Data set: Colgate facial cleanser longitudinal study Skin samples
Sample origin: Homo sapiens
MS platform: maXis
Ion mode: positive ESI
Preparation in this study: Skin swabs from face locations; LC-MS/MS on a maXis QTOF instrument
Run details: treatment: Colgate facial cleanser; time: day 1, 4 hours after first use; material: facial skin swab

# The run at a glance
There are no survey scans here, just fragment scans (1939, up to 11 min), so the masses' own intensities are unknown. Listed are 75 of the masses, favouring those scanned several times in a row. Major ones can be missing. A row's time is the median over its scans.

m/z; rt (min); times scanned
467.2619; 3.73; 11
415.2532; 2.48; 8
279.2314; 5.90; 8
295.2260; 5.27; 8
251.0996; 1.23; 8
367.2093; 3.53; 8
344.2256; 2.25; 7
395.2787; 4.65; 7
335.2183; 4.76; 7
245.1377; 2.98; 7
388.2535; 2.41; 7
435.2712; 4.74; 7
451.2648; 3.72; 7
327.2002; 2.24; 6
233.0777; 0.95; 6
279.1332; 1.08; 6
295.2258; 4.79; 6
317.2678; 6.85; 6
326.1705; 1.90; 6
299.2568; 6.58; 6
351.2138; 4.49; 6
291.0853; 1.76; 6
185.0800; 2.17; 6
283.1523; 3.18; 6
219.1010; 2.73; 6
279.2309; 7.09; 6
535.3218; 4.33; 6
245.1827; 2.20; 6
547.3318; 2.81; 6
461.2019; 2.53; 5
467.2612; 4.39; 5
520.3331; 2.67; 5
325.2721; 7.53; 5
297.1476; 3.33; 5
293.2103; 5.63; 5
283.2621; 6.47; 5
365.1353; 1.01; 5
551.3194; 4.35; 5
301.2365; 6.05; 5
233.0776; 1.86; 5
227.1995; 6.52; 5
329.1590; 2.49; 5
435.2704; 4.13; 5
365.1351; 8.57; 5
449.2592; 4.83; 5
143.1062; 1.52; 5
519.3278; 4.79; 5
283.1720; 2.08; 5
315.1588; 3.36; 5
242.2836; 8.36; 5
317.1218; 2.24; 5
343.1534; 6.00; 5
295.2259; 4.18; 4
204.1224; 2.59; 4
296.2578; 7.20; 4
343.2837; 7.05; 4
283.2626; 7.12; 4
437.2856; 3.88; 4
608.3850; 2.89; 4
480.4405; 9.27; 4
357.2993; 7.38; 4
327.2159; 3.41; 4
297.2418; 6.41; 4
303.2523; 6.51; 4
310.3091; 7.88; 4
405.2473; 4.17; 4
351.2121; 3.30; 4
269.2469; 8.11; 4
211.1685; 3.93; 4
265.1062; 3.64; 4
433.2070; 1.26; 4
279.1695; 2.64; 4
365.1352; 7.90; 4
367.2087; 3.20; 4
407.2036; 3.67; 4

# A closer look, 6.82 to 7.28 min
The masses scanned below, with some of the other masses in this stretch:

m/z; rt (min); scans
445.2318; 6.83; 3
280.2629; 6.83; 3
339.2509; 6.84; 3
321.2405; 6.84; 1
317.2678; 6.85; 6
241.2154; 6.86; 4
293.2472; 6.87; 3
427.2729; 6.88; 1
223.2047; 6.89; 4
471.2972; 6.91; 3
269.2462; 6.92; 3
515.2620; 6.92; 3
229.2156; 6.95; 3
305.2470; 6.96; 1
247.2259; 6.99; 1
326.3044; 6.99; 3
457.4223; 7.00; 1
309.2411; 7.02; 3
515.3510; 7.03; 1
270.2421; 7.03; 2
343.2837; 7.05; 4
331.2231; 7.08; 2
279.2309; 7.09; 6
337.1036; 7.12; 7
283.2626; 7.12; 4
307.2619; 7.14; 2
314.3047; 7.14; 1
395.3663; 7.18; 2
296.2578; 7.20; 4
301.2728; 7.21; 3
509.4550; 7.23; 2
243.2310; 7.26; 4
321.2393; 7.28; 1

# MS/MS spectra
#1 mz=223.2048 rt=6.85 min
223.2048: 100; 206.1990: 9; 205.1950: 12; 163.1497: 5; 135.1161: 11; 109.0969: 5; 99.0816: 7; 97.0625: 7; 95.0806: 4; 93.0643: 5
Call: Tentatively Guaiol(-), CC1CCC(C(C)(C)O)CC2=C1CCC2C (C15H26O, [M+H]+).

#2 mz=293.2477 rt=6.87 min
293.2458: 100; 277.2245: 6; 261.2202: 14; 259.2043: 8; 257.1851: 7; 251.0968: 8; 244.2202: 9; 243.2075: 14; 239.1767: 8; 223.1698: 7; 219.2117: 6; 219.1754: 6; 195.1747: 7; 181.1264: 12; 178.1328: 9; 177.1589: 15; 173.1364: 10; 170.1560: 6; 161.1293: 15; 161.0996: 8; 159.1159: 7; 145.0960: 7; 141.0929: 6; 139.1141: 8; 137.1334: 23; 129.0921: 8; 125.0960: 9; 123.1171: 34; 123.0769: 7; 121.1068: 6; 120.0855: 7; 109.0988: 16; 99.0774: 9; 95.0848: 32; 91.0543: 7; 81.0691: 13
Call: Composition C19H33O2+; not identified further.

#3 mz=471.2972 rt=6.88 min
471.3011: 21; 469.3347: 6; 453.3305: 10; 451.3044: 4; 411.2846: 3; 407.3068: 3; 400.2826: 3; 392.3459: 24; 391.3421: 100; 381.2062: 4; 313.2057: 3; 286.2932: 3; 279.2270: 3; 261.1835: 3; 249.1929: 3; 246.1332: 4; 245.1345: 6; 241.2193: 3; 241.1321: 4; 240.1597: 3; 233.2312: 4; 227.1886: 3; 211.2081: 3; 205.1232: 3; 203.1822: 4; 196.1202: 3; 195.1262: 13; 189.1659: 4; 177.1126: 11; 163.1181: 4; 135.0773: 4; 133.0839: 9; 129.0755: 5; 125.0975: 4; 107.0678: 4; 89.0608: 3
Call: Ion formula probably C22H47O8S+. Another ion of the same compound would help confirm this. Confidence 0.66.
Peaks:
- 471.3011 precursor
- 391.3421 C22H47O5+
- 245.1345 C16H21S+
- 177.1126 C8H17O4+

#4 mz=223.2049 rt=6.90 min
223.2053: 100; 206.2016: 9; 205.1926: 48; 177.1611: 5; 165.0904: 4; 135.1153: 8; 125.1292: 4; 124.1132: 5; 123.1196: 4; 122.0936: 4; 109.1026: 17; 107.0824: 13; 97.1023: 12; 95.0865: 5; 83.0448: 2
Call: Composition C15H27O+; not identified further. A better scan would help confirm this.

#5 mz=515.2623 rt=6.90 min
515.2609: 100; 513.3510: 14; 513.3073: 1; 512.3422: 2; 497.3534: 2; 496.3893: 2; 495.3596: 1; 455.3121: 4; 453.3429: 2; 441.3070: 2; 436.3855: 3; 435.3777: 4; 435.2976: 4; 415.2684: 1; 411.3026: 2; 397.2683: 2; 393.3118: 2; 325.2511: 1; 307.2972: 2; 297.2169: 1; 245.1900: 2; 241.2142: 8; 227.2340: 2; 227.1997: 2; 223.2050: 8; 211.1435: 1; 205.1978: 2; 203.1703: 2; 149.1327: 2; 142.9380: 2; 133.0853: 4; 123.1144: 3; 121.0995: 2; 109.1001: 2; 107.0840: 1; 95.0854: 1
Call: Losses from the precursor: HPO3 to 435.2976. Low-mass fragments fit 149.1327 C11H17+, 95.0854 C7H11+.

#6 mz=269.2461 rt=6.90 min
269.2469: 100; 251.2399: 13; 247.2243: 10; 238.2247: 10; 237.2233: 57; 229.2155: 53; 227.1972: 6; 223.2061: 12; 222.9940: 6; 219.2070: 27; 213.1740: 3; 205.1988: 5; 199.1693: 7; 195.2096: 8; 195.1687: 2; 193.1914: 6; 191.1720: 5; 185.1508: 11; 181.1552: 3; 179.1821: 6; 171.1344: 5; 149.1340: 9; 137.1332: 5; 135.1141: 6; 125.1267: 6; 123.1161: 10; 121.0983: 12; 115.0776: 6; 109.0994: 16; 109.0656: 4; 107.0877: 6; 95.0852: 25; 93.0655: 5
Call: Composition C17H33O2+; not identified further. A better scan would help confirm this.

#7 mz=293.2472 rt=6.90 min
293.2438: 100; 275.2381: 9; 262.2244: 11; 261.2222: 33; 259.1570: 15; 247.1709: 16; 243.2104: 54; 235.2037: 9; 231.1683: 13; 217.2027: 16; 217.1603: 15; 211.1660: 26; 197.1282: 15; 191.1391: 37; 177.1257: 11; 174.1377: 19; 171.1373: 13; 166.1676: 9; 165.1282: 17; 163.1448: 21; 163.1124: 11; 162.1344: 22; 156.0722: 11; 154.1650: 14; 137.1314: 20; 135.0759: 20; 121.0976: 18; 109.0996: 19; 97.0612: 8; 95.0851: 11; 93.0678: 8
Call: Losses from the precursor: H2O to 275.2381, CH4O to 261.2222. Low-mass fragments fit 165.1282 C11H17O+, 163.1124 C11H15O+, 95.0851 C7H11+.

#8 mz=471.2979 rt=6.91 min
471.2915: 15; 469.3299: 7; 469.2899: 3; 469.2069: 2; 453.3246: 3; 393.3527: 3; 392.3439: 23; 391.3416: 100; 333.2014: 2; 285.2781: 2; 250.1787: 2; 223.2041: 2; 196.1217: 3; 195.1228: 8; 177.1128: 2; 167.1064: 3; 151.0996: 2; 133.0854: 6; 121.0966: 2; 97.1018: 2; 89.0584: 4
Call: [M+H]+ of C22H46O8S; a weak lead is CCCCCCCCCCCCCCOCCOCCOCCOCCOS(=O)(=O)O or something close to it. A better scan would help confirm this. Confidence 0.66.
Peaks:
- 391.3416 C22H47O5+
- 195.1228 C8H19O5+
- 133.0854 C6H13O3+
- 89.0584 C4H9O2+

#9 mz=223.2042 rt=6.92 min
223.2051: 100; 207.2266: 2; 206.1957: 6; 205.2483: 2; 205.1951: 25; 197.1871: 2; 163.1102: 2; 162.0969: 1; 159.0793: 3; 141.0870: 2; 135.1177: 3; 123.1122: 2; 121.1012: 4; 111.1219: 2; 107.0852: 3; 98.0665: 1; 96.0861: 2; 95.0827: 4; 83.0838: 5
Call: Likely formula C15H26O ([M+H]+, ion C15H27O+). Confidence 0.87.
Peaks:
- 223.2051 precursor
- 205.1951 C15H25+
- 135.1177 C10H15+
- 121.1012 C9H13+
- 107.0852 C8H11+
Possible structures for C15H26O [M+H]+ (probability):
- Guaiol(-), CC1CCC(C(C)(C)O)CC2=C1CCC2C (0.36)
- CC1=CCC2(C)C(O)CC(C)(C)CCC2C1 (0.04)
- none of these (0.60)

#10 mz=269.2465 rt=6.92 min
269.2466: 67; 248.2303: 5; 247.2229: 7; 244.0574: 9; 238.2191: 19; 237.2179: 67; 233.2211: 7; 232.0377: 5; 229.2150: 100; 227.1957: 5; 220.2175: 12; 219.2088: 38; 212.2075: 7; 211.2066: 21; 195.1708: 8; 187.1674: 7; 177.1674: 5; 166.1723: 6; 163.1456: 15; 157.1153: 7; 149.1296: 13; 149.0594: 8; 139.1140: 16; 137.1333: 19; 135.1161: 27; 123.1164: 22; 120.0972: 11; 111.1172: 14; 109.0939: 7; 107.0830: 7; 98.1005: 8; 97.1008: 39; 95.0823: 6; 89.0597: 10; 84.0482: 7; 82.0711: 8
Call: Likely the lipid FA 16:1 methyl ester (C17H32O2, [M+H]+). Confidence 0.74.
Peaks:
- 269.2466 precursor
- 229.2150 C14H29O2+
- 219.2088 C16H27+
- 211.2066 C14H27O+
- 187.1674 C11H23O2+
- 137.1333 C10H17+
- 135.1161 C10H15+
- 123.1164 C9H15+
- 111.1172 C8H15+
- 97.1008 C7H13+

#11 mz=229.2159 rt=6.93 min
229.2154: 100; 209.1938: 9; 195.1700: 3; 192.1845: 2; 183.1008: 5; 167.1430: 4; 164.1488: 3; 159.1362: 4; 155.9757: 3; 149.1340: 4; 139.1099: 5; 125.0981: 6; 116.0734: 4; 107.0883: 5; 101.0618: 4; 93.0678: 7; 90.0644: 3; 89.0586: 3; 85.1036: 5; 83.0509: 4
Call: Likely formula C14H28O2 ([M+H]+, ion C14H29O2+).

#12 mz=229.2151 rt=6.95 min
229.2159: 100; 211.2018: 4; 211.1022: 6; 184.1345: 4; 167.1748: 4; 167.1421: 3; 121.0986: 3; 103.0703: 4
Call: Likely formula C14H28O2 ([M+H]+, ion C14H29O2+).

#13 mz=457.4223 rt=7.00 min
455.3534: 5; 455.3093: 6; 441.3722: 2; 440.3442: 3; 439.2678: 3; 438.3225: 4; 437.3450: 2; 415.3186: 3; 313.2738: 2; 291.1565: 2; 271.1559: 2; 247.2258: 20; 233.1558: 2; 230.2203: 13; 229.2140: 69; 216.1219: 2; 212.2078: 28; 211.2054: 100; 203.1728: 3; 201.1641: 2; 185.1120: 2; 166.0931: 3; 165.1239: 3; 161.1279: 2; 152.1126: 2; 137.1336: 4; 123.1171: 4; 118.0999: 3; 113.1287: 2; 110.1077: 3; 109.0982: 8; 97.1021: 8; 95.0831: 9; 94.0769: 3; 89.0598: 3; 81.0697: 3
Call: Comes out with scan 11, and the two masses fit one molecule, C14H28O2, as [M+H]+ there and [2M+H]+ here. That would make the ion C28H57O4+.
Peaks:
- 247.2258 C14H31O3+
- 229.2140 C14H29O2+
- 211.2054 C14H27O+
- 123.1171 C9H15+
- 97.1021 C7H13+

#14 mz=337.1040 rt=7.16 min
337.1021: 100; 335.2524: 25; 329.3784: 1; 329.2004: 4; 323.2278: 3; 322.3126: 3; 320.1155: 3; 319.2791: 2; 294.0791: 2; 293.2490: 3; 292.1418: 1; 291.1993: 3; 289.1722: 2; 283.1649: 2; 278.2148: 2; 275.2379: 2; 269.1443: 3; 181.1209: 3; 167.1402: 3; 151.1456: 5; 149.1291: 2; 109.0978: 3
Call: Composition C18H18NaO5+; not identified further. Another ion of the same compound would help confirm this.

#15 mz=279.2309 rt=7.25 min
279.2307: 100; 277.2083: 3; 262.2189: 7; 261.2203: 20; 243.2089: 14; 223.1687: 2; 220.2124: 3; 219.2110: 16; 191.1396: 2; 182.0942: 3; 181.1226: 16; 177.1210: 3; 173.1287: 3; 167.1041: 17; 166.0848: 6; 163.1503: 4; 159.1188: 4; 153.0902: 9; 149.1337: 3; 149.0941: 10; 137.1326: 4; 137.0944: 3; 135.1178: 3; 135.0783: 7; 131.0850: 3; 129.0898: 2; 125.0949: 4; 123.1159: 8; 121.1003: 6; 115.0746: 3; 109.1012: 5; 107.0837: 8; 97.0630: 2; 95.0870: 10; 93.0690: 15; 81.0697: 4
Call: Composition C18H31O2+; not identified further. A better scan would help confirm this. Confidence 0.97.
Peaks:
- 279.2307 precursor
- 261.2203 C18H29O+
- 243.2089 C18H27+
- 223.1687 C14H23O2+
- 219.2110 C16H27+
- 181.1226 C11H17O2+
- 153.0902 C9H13O2+
- 137.1326 C10H17+
- 135.1178 C10H15+
- 131.0850 C10H11+
- 129.0898 C7H13O2+
- 125.0949 C8H13O+
- 123.1159 C9H15+
- 121.1003 C9H13+
- 115.0746 C6H11O2+
- 109.1012 C8H13+
- 93.0690 C7H9+
- 81.0697 C6H9+

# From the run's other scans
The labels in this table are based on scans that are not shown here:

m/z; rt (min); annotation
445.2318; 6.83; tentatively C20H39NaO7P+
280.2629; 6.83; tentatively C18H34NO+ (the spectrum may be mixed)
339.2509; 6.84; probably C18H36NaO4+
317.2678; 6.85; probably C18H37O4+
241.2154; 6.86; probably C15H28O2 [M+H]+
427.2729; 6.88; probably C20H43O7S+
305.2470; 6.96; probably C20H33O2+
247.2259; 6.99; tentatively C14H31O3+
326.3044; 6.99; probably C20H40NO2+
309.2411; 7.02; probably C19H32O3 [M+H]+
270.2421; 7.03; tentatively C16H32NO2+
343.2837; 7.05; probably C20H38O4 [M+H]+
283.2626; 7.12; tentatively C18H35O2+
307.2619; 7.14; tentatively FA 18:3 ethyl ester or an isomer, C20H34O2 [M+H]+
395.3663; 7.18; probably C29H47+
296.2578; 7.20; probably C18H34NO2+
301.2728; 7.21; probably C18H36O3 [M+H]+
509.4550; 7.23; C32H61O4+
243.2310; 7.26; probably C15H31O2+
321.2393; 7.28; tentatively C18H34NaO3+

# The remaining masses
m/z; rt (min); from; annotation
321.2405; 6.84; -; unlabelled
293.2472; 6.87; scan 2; probably C19H33O2+
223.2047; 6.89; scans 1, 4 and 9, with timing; tentatively Guaiol(-), C15H26O [M+H]+, though it may just be [M+H-H2O]+ of the molecule that gives 241.2154 (C15H28O2)
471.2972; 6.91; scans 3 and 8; tentatively CCCCCCCCCCCCCCOCCOCCOCCOCCOS(=O)(=O)O or an isomer, C22H46O8S [M+H]+, usually a lab contaminant
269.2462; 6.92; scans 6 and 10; likely FA 16:1 methyl ester, C17H32O2 [M+H]+
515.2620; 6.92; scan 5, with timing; probably [M+2Na-H]+ of the molecule that gives 471.2972 (tentatively CCCCCCCCCCCCCCOCCOCCOCCOCCOS(=O)(=O)O or an isomer), usually a lab contaminant
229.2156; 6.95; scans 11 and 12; probably C14H28O2 [M+H]+
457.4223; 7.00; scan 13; C28H57O4+
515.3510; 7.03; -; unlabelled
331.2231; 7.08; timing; probably [M+Na]+ of the molecule that gives 309.2411 (C19H32O3)
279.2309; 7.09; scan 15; probably C18H31O2+
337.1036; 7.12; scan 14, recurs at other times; probably C18H18NaO5+ (perhaps background, or a peak's tail)
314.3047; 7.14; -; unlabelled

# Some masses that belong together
- At 6.91 min, 2 masses probably come from one molecule, tentatively CCCCCCCCCCCCCCOCCOCCOCCOCCOS(=O)(=O)O or an isomer (C22H46O8S), usually a lab contaminant: 471.2972 [M+H]+ and 515.2620 [M+2Na-H]+.
- At 7.02 min, 2 masses probably come from one molecule, C19H32O3: 309.2411 [M+H]+ and 331.2231 [M+Na]+.